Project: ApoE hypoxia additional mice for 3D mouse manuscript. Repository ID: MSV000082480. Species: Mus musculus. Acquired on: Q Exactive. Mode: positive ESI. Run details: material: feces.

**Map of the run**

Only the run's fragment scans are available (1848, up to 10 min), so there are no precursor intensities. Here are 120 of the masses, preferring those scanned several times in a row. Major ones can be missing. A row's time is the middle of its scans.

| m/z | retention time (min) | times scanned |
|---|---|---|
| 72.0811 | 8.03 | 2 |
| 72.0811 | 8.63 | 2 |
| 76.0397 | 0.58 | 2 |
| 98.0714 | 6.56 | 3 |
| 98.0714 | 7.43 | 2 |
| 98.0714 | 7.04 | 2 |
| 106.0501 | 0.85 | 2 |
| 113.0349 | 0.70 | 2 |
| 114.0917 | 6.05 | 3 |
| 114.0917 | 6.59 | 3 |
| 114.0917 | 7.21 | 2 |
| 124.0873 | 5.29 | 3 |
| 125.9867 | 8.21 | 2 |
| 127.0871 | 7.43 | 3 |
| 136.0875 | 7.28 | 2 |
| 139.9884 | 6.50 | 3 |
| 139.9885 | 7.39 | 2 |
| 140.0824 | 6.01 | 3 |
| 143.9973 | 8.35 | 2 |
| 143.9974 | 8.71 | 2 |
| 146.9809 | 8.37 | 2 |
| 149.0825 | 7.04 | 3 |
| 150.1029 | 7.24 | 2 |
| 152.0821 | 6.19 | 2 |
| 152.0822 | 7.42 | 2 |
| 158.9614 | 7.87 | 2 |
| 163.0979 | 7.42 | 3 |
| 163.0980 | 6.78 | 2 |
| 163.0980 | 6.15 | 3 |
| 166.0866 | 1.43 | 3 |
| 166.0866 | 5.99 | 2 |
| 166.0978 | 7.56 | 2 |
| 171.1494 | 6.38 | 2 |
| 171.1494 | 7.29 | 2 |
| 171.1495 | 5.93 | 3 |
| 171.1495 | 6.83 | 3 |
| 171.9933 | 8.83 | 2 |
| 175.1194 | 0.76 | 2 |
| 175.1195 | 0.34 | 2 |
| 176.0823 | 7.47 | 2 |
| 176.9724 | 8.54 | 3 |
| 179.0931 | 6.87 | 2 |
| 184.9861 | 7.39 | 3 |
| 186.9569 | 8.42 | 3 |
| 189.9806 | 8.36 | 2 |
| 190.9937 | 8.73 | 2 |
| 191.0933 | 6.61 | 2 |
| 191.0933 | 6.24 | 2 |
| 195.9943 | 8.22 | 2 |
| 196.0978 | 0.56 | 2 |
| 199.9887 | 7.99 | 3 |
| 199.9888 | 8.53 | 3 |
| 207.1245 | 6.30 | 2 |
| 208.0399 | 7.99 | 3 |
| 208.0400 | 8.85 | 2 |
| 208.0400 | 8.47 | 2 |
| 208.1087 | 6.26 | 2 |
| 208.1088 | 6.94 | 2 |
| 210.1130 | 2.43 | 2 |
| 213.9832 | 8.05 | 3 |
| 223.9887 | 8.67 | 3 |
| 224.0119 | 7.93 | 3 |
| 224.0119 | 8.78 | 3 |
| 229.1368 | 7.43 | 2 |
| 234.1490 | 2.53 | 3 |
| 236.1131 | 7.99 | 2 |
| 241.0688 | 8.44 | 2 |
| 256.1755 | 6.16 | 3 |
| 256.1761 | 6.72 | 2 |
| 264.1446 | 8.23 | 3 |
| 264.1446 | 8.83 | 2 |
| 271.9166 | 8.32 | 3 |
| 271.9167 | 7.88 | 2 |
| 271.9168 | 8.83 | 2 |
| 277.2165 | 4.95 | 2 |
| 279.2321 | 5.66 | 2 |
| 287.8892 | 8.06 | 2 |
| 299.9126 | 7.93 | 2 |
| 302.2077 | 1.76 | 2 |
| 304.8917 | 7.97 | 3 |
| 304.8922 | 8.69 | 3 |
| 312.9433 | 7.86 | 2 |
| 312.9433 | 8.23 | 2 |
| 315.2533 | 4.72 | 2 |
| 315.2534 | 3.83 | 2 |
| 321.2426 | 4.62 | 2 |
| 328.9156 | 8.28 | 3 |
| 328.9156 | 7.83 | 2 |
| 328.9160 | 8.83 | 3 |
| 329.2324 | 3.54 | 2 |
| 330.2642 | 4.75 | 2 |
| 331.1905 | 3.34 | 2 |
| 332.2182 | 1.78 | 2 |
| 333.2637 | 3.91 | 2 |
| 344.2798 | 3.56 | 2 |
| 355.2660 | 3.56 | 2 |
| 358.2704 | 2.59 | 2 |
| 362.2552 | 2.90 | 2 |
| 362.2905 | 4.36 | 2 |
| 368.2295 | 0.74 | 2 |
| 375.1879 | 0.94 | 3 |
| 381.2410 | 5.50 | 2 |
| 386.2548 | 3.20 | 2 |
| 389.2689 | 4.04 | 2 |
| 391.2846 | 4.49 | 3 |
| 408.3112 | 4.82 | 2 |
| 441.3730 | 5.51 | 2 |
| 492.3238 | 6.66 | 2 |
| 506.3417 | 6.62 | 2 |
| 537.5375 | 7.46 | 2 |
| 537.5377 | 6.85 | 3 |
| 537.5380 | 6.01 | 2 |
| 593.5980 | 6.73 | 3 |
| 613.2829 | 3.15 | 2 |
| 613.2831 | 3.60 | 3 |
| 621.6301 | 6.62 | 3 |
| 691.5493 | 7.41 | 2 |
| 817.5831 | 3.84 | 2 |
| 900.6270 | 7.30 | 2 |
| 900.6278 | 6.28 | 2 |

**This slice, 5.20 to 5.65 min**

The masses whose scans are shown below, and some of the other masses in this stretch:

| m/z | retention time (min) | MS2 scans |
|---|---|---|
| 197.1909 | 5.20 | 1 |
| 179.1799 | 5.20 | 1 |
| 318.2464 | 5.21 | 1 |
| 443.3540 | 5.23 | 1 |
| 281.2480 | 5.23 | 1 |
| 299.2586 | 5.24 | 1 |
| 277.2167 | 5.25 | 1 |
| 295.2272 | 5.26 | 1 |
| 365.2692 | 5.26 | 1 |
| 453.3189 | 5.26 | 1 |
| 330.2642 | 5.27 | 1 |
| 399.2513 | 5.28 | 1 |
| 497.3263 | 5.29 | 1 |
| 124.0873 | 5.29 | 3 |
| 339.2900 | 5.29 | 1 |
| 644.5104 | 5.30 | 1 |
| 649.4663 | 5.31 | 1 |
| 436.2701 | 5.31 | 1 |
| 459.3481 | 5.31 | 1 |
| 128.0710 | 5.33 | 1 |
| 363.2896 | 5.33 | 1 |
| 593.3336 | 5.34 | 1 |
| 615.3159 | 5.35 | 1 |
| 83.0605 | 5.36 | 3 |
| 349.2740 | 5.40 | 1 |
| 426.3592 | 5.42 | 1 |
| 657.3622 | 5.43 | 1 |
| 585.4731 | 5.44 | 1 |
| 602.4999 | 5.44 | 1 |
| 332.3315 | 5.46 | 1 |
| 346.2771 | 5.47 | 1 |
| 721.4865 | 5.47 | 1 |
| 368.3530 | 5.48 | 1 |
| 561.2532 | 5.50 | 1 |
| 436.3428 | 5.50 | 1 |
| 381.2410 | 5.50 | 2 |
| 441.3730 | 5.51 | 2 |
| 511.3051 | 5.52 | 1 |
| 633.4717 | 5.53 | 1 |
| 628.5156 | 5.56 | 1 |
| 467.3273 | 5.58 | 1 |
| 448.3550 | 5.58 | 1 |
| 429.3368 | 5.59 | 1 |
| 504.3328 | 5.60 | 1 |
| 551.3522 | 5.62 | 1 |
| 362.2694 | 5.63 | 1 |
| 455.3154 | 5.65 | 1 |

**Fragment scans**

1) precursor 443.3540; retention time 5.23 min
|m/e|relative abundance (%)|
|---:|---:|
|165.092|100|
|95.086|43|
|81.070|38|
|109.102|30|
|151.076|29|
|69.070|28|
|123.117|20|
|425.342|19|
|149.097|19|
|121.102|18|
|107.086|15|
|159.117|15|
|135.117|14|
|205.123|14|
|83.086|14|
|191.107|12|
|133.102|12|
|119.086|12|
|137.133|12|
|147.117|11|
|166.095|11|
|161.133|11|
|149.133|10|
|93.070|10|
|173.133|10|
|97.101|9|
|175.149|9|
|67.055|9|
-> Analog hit: 24(S)-hydroxycholesterol | CC(C)C(O)CCC(C)C1CCC2C3CC=C4CC(O)CCC4(C)C3CCC12C | [M+H-H2O]+ | delta +58.0055 | +C2H2O2. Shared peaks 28, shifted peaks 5. Ion formula C29H47O3+. The scaffold is a hypothesis.
Peak formulas, by exact mass:
  67.055 = C5H7+
  69.070 = C5H9+
  81.070 = C6H9+
  83.086 = C6H11+
  93.070 = C7H9+
  95.086 = C7H11+
  97.101 = C7H13+
  107.086 = C8H11+
  109.102 = C8H13+
  119.086 = C9H11+
  121.102 = C9H13+
  123.117 = C9H15+
  133.102 = C10H13+
  135.117 = C10H15+
  137.133 = C10H17+
  147.117 = C11H15+
  149.133 = C11H17+
  151.076 = C9H11O2+
  159.117 = C12H15+
  161.133 = C12H17+
  165.092 = C10H13O2+
  173.133 = C13H17+
  175.149 = C13H19+
  191.107 = C12H15O2+
  205.123 = C13H17O2+
  425.342 = C29H45O2+ (loss of H2O)

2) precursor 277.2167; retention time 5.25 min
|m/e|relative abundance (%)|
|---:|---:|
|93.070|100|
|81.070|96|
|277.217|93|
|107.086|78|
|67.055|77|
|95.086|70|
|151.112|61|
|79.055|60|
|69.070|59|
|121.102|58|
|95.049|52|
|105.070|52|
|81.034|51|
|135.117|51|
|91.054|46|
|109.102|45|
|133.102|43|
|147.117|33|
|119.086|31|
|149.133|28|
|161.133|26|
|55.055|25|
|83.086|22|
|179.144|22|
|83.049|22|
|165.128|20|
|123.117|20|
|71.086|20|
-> Composition C18H29O2+; not identified further. Confidence 1.00.
Peak formulas, by exact mass:
  55.055 = C4H7+
  67.055 = C5H7+
  69.070 = C5H9+
  71.086 = C5H11+
  79.055 = C6H7+
  81.034 = C5H5O+
  81.070 = C6H9+
  83.049 = C5H7O+
  83.086 = C6H11+
  91.054 = C7H7+
  93.070 = C7H9+
  95.049 = C6H7O+
  95.086 = C7H11+
  105.070 = C8H9+
  107.086 = C8H11+
  109.102 = C8H13+
  119.086 = C9H11+
  121.102 = C9H13+
  123.117 = C9H15+
  133.102 = C10H13+
  135.117 = C10H15+
  147.117 = C11H15+
  149.133 = C11H17+
  151.112 = C10H15O+
  161.133 = C12H17+
  165.128 = C11H17O+
  179.144 = C12H19O+ (loss of C6H10O)
  277.217 = precursor

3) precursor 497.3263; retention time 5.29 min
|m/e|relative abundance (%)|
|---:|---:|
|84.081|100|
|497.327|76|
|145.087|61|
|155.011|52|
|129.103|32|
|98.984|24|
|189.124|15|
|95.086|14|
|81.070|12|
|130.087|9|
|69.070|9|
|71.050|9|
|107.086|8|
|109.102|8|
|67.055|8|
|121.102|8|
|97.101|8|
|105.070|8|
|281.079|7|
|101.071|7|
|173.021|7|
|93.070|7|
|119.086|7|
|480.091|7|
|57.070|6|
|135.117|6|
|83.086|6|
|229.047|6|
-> Low-mass fragments fit 145.087 C7H13O3+, 135.117 C10H15+, 130.087 C6H12NO2+, 129.103 C6H13N2O+, 121.102 C9H13+, 119.086 C9H11+, 109.102 C8H13+, 107.086 C8H11+, 105.070 C8H9+, 101.071 C4H9N2O+, 97.101 C7H13+, 95.086 C7H11+, 93.070 C7H9+, 84.081 C5H10N+, 83.086 C6H11+, 81.070 C6H9+, 71.050 C4H7O+, 69.070 C5H9+, 67.055 C5H7+, 57.070 C4H9+.

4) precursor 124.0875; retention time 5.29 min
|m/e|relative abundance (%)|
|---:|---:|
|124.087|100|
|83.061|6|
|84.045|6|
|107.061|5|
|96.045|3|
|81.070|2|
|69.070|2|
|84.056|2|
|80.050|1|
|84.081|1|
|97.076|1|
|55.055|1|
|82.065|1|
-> Composition C6H10N3+; not identified further. Confidence 1.00.
Peak formulas, by exact mass:
  55.055 = C4H7+ (loss of C2H3N3)
  69.070 = C5H9+ (loss of CHN3)
  80.050 = C5H6N+ (loss of CH4N2)
  82.065 = C5H8N+ (loss of CH2N2)
  83.061 = C4H7N2+ (loss of C2H3N)
  84.056 = C3H6N3+ (loss of C3H4)
  84.081 = C5H10N+ (loss of CN2)
  97.076 = C5H9N2+ (loss of HCN)
  107.061 = C6H7N2+ (loss of NH3)
  124.087 = precursor

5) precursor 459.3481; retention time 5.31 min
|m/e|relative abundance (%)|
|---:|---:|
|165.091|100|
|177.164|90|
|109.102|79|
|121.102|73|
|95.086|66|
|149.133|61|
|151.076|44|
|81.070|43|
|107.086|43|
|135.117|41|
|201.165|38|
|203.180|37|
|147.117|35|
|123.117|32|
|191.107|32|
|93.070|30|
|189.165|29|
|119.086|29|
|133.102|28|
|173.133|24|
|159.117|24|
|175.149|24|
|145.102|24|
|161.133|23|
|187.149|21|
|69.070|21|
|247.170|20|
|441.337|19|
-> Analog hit: Obeticholic acid | CCC1C(O)C2C3CCC(C(C)CCC(=O)O)C3(C)CCC2C2(C)CCC(O)CC12 | [M+H-H2O]+ | delta +56.0262 | +C3H4O. (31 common, 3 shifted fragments) Ion formula C29H47O4+. The link is tentative.
Peak formulas, by exact mass:
  69.070 = C5H9+
  81.070 = C6H9+
  93.070 = C7H9+
  95.086 = C7H11+
  107.086 = C8H11+
  109.102 = C8H13+
  119.086 = C9H11+
  121.102 = C9H13+
  123.117 = C9H15+
  133.102 = C10H13+
  135.117 = C10H15+
  145.102 = C11H13+
  147.117 = C11H15+
  149.133 = C11H17+
  159.117 = C12H15+
  161.133 = C12H17+
  173.133 = C13H17+
  175.149 = C13H19+
  177.164 = C13H21+
  187.149 = C14H19+
  189.165 = C14H21+
  191.107 = C12H15O2+
  201.165 = C15H21+
  203.180 = C15H23+

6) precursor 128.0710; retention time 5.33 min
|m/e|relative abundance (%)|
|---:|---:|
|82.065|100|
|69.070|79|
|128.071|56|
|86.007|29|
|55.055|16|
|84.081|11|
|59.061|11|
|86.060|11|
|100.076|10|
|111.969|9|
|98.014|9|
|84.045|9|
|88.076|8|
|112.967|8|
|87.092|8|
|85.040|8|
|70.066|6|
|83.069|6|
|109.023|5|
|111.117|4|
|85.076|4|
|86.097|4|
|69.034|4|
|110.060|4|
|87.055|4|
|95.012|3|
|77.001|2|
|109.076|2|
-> Composition C6H10NO2+; not identified further. Confidence 0.98.
Peak formulas, by exact mass:
  55.055 = C4H7+ (loss of C2H3NO2)
  69.070 = C5H9+ (loss of CHNO2)
  70.066 = C4H8N+ (loss of C2H2O2)
  82.065 = C5H8N+ (loss of CH2O2)
  84.045 = C4H6NO+ (loss of C2H4O)
  84.081 = C5H10N+ (loss of CO2)
  86.060 = C4H8NO+ (loss of C2H2O)
  100.076 = C5H10NO+ (loss of CO)
  128.071 = precursor

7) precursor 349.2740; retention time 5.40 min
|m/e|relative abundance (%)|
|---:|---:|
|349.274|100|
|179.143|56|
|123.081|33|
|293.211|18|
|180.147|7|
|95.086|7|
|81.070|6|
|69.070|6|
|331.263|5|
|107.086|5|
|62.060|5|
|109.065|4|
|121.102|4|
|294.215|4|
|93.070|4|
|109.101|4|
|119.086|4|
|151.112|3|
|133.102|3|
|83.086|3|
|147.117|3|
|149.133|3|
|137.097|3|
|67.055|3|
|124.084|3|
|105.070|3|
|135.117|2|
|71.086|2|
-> Likely formula C22H36O3 ([M+H]+, ion C22H37O3+). Confidence 0.76.
Peak formulas, by exact mass:
  67.055 = C5H7+
  69.070 = C5H9+
  71.086 = C5H11+
  81.070 = C6H9+
  83.086 = C6H11+
  93.070 = C7H9+
  95.086 = C7H11+
  105.070 = C8H9+
  107.086 = C8H11+
  109.065 = C7H9O+
  109.101 = C8H13+
  119.086 = C9H11+
  121.102 = C9H13+
  123.081 = C8H11O+
  133.102 = C10H13+
  135.117 = C10H15+
  137.097 = C9H13O+
  147.117 = C11H15+
  149.133 = C11H17+
  151.112 = C10H15O+
  179.143 = C12H19O+
  293.211 = C18H29O3+ (loss of C4H8)
  331.263 = C22H35O2+ (loss of H2O)
  349.274 = precursor
Chance of each structure for C22H36O3 [M+H]+:
  12,15-Epoxy-13,14-dimethyleicosa-10,12,14-trienoic acid, CCCCCc1oc(C=CCCCCCCCCC(=O)O)c(C)c1C (0.38)
  other (0.62)

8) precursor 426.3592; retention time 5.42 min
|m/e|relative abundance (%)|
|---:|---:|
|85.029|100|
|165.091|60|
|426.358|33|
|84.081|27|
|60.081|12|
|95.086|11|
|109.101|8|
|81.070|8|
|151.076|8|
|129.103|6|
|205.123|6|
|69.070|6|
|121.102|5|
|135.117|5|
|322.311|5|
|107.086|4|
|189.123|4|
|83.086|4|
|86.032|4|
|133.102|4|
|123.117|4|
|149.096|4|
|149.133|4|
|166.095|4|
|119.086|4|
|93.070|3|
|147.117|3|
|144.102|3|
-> Best ion formula, uncertain: C25H48NO4+. The call may need more than this one scan. Confidence 0.57.
Peak formulas, by exact mass:
  60.081 = C3H10N+
  69.070 = C5H9+
  81.070 = C6H9+
  83.086 = C6H11+
  84.081 = C5H10N+
  85.029 = C4H5O2+
  95.086 = C7H11+
  107.086 = C8H11+
  109.101 = C8H13+
  121.102 = C9H13+
  135.117 = C10H15+
  151.076 = C9H11O2+
  165.091 = C10H13O2+
  205.123 = C13H17O2+
  322.311 = C21H40NO+
  426.358 = precursor

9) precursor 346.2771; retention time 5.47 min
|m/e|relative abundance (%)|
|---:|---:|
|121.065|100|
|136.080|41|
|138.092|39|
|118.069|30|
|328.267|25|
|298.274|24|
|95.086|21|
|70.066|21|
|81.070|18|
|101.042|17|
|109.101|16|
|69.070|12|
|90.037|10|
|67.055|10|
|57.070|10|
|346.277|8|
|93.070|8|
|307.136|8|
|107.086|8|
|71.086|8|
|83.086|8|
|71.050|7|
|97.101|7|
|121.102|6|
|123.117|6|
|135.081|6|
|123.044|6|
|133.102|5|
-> Ranked ion formulas (unconfirmed): C19H40NO2S+, score 0.36. Mass differences fit H2O to 328.267, CH4S to 298.274. Low-mass fragments fit 138.092 C8H12NO+, 135.081 C9H11O+, 133.102 C10H13+, 123.117 C9H15+, 123.044 C7H7O2+, 121.102 C9H13+, 121.065 C8H9O+, 109.101 C8H13+, 107.086 C8H11+, 97.101 C7H13+, 95.086 C7H11+, 93.070 C7H9+, 83.086 C6H11+, 81.070 C6H9+, 71.086 C5H11+, 71.050 C4H7O+, 70.066 C4H8N+, 69.070 C5H9+, 67.055 C5H7+, 57.070 C4H9+.

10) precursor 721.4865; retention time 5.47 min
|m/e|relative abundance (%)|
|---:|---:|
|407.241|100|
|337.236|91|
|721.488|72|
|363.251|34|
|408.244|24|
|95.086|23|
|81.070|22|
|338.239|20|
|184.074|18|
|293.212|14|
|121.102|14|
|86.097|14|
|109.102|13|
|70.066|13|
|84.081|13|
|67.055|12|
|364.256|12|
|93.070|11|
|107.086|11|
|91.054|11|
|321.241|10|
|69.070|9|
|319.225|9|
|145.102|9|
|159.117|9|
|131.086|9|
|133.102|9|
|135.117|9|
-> Low-mass fragments fit 159.117 C12H15+, 145.102 C11H13+, 135.117 C10H15+, 133.102 C10H13+, 131.086 C10H11+, 121.102 C9H13+, 109.102 C8H13+, 107.086 C8H11+, 95.086 C7H11+, 93.070 C7H9+, 91.054 C7H7+, 86.097 C5H12N+, 84.081 C5H10N+, 81.070 C6H9+, 70.066 C4H8N+, 69.070 C5H9+, 67.055 C5H7+.

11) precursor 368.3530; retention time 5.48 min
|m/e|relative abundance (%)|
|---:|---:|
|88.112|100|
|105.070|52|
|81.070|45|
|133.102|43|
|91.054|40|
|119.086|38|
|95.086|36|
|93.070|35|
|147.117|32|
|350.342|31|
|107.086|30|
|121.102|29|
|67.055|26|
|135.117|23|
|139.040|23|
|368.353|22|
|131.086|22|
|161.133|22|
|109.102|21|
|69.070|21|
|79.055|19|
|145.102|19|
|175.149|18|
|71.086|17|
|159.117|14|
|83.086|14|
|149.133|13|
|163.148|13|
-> Best ion formula, uncertain: C23H46NO2+. Confidence 0.54.
Peak formulas, by exact mass:
  67.055 = C5H7+
  69.070 = C5H9+
  71.086 = C5H11+
  79.055 = C6H7+
  81.070 = C6H9+
  83.086 = C6H11+
  88.112 = C5H14N+
  91.054 = C7H7+
  93.070 = C7H9+
  95.086 = C7H11+
  105.070 = C8H9+
  107.086 = C8H11+
  109.102 = C8H13+
  119.086 = C9H11+
  121.102 = C9H13+
  131.086 = C10H11+
  133.102 = C10H13+
  135.117 = C10H15+
  145.102 = C11H13+
  147.117 = C11H15+
  149.133 = C11H17+
  159.117 = C12H15+
  161.133 = C12H17+
  163.148 = C12H19+
  175.149 = C13H19+
  350.342 = C23H44NO+ (loss of H2O)
  368.353 = precursor

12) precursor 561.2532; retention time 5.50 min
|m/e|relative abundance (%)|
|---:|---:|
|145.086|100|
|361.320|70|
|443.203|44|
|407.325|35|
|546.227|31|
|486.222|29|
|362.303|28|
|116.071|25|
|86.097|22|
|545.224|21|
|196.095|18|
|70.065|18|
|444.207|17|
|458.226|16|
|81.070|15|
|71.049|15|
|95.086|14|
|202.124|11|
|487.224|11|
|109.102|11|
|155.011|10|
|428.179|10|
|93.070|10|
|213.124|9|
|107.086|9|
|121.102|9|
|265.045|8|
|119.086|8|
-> Mass differences fit C2H5NO2 to 486.222. Low-mass fragments fit 145.086 C7H13O3+, 121.102 C9H13+, 119.086 C9H11+, 116.071 C5H10NO2+, 109.102 C8H13+, 107.086 C8H11+, 95.086 C7H11+, 93.070 C7H9+, 86.097 C5H12N+, 81.070 C6H9+, 71.049 C4H7O+, 70.065 C4H8N+.

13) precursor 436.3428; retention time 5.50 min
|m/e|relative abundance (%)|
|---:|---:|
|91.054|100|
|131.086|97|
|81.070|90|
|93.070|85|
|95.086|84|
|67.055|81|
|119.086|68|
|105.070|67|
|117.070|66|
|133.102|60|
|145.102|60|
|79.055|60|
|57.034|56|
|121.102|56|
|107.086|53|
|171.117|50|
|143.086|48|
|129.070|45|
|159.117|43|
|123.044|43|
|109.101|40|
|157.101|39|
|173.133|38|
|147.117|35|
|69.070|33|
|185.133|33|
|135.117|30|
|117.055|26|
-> Composition C26H46NO4+; not identified further. Confidence 0.99.
Peak formulas, by exact mass:
  57.034 = C3H5O+
  67.055 = C5H7+
  69.070 = C5H9+
  79.055 = C6H7+
  81.070 = C6H9+
  91.054 = C7H7+
  93.070 = C7H9+
  95.086 = C7H11+
  105.070 = C8H9+
  107.086 = C8H11+
  109.101 = C8H13+
  117.055 = C5H9O3+
  117.070 = C9H9+
  119.086 = C9H11+
  121.102 = C9H13+
  123.044 = C7H7O2+
  129.070 = C10H9+
  131.086 = C10H11+
  133.102 = C10H13+
  135.117 = C10H15+
  143.086 = C11H11+
  145.102 = C11H13+
  147.117 = C11H15+
  157.101 = C12H13+
  159.117 = C12H15+
  171.117 = C13H15+
  173.133 = C13H17+
  185.133 = C14H17+

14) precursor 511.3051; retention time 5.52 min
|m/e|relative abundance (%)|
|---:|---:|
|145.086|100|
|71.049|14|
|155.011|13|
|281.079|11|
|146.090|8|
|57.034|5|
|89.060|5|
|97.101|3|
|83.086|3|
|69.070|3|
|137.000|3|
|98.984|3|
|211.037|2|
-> Best ion formula, uncertain: C24H48O9P+.
Peak formulas, by exact mass:
  57.034 = C3H5O+
  71.049 = C4H7O+
  89.060 = C4H9O2+
  145.086 = C7H13O3+
  155.011 = C3H8O5P+
  281.079 = C10H18O7P+

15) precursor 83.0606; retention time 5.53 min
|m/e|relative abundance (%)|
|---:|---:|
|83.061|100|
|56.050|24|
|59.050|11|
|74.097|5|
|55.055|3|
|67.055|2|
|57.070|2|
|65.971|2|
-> Composition C4H7N2+; not identified further. Possibly formed in the source. Confidence 0.99.
Peak formulas, by exact mass:
  56.050 = C3H6N+ (loss of HCN)
  83.061 = precursor

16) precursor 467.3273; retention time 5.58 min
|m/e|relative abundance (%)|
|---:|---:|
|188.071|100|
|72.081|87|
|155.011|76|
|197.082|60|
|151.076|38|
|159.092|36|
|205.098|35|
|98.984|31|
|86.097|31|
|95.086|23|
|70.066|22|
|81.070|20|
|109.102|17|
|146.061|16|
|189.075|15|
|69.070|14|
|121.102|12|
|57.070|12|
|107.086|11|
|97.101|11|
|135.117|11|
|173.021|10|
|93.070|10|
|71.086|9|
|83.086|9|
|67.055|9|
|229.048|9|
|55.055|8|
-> A weak lead: FA 18:2 amide of tryptophan, C29H42N2O3, [M+H]+. Confidence 0.63.
Peak formulas, by exact mass:
  55.055 = C4H7+
  57.070 = C4H9+
  67.055 = C5H7+
  69.070 = C5H9+
  70.066 = C4H8N+
  71.086 = C5H11+
  72.081 = C4H10N+
  81.070 = C6H9+
  83.086 = C6H11+
  86.097 = C5H12N+
  93.070 = C7H9+
  95.086 = C7H11+
  97.101 = C7H13+
  107.086 = C8H11+
  109.102 = C8H13+
  121.102 = C9H13+
  135.117 = C10H15+
  146.061 = C9H8NO+
  151.076 = C9H11O2+
  159.092 = C10H11N2+
  188.071 = C11H10NO2+
  205.098 = C11H13N2O2+

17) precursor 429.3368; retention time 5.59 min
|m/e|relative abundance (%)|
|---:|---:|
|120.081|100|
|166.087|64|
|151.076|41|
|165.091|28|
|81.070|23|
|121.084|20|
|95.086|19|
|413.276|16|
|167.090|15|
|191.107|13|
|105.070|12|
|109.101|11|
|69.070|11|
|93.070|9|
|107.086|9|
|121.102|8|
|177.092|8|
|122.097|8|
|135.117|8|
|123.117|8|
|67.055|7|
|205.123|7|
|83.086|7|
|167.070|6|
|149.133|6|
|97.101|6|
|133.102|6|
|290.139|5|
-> Low-mass fragments fit 149.133 C11H17+, 135.117 C10H15+, 133.102 C10H13+, 123.117 C9H15+, 122.097 C8H12N+, 121.102 C9H13+, 120.081 C8H10N+, 109.101 C8H13+, 107.086 C8H11+, 105.070 C8H9+, 97.101 C7H13+, 95.086 C7H11+, 93.070 C7H9+, 83.086 C6H11+, 81.070 C6H9+, 69.070 C5H9+, 67.055 C5H7+.

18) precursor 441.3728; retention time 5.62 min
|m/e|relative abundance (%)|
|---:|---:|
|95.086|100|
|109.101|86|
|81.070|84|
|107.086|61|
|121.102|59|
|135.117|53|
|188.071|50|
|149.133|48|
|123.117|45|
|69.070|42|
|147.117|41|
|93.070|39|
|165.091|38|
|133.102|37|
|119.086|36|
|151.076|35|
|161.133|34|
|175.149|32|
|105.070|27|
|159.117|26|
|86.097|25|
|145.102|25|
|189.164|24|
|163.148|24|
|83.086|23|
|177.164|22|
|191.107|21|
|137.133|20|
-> Level 4: C30H49O2+.
Peak formulas, by exact mass:
  69.070 = C5H9+
  81.070 = C6H9+
  83.086 = C6H11+
  93.070 = C7H9+
  95.086 = C7H11+
  105.070 = C8H9+
  107.086 = C8H11+
  109.101 = C8H13+
  119.086 = C9H11+
  121.102 = C9H13+
  123.117 = C9H15+
  133.102 = C10H13+
  135.117 = C10H15+
  137.133 = C10H17+
  145.102 = C11H13+
  147.117 = C11H15+
  149.133 = C11H17+
  151.076 = C9H11O2+
  159.117 = C12H15+
  161.133 = C12H17+
  163.148 = C12H19+
  165.091 = C10H13O2+
  175.149 = C13H19+
  177.164 = C13H21+
  189.164 = C14H21+
  191.107 = C12H15O2+

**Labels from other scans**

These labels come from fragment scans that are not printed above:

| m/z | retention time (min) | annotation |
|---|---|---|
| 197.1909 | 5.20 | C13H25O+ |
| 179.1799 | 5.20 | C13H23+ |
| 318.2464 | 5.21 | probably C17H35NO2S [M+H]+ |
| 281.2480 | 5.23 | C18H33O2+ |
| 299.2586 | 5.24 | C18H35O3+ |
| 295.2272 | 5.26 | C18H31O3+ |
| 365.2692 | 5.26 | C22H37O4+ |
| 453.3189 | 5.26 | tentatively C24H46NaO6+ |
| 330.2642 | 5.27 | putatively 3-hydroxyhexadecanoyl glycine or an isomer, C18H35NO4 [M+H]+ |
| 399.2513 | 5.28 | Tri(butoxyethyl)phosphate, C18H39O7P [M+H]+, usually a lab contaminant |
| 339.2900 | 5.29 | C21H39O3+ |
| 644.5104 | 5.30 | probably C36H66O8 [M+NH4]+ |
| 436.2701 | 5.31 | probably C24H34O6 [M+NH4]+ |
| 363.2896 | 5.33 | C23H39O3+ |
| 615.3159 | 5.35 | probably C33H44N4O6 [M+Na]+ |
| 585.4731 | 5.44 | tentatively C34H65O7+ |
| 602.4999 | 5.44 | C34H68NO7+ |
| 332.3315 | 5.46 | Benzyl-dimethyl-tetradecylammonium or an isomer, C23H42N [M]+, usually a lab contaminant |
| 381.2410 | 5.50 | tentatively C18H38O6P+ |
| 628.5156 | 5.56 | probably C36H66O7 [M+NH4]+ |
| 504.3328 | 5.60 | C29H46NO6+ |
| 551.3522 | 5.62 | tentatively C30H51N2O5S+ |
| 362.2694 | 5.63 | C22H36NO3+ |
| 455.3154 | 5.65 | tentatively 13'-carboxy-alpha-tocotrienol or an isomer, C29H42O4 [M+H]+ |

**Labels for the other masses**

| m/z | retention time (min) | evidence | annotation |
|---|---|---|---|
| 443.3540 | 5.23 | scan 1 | C29H47O3+ |
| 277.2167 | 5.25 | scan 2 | C18H29O2+ |
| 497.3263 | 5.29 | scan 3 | not assigned |
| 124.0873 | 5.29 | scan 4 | C6H10N3+ |
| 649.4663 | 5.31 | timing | probably [M+Na]+ of the molecule that gives 644.5104 (C36H66O8) |
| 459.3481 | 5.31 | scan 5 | C29H47O4+ |
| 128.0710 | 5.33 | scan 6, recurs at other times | C6H10NO2+ (perhaps background, or a peak's tail) |
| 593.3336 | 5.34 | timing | probably [M+H]+ of the molecule that gives 615.3159 (C33H44N4O6) |
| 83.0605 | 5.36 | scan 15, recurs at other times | C4H7N2+ (perhaps background, or a peak's tail) |
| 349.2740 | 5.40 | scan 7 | probably C22H36O3 [M+H]+ |
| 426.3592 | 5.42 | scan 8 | tentatively C25H48NO4+ |
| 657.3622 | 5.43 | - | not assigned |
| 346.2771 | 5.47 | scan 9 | not assigned |
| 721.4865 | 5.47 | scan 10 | not assigned |
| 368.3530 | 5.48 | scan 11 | tentatively C23H46NO2+ |
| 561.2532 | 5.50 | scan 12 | not assigned |
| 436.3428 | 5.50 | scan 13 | C26H46NO4+ |
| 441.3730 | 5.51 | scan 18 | C30H49O2+ |
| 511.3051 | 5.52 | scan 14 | tentatively C24H48O9P+ |
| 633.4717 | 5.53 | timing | probably [M+Na]+ of the molecule that gives 628.5156 (C36H66O7) |
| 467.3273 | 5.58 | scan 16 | tentatively FA 18:2 amide of tryptophan, C29H42N2O3 [M+H]+ |
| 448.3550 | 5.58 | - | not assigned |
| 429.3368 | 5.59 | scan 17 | not assigned |

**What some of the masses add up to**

- At 5.30 min, 2 masses probably come from one molecule, C36H66O8: 644.5104 [M+NH4]+ and 649.4663 [M+Na]+.
- At 5.35 min, 2 masses probably come from one molecule, C33H44N4O6: 615.3159 [M+Na]+ and 593.3336 [M+H]+.
- At 5.56 min, 2 masses probably come from one molecule, C36H66O7: 628.5156 [M+NH4]+ and 633.4717 [M+Na]+.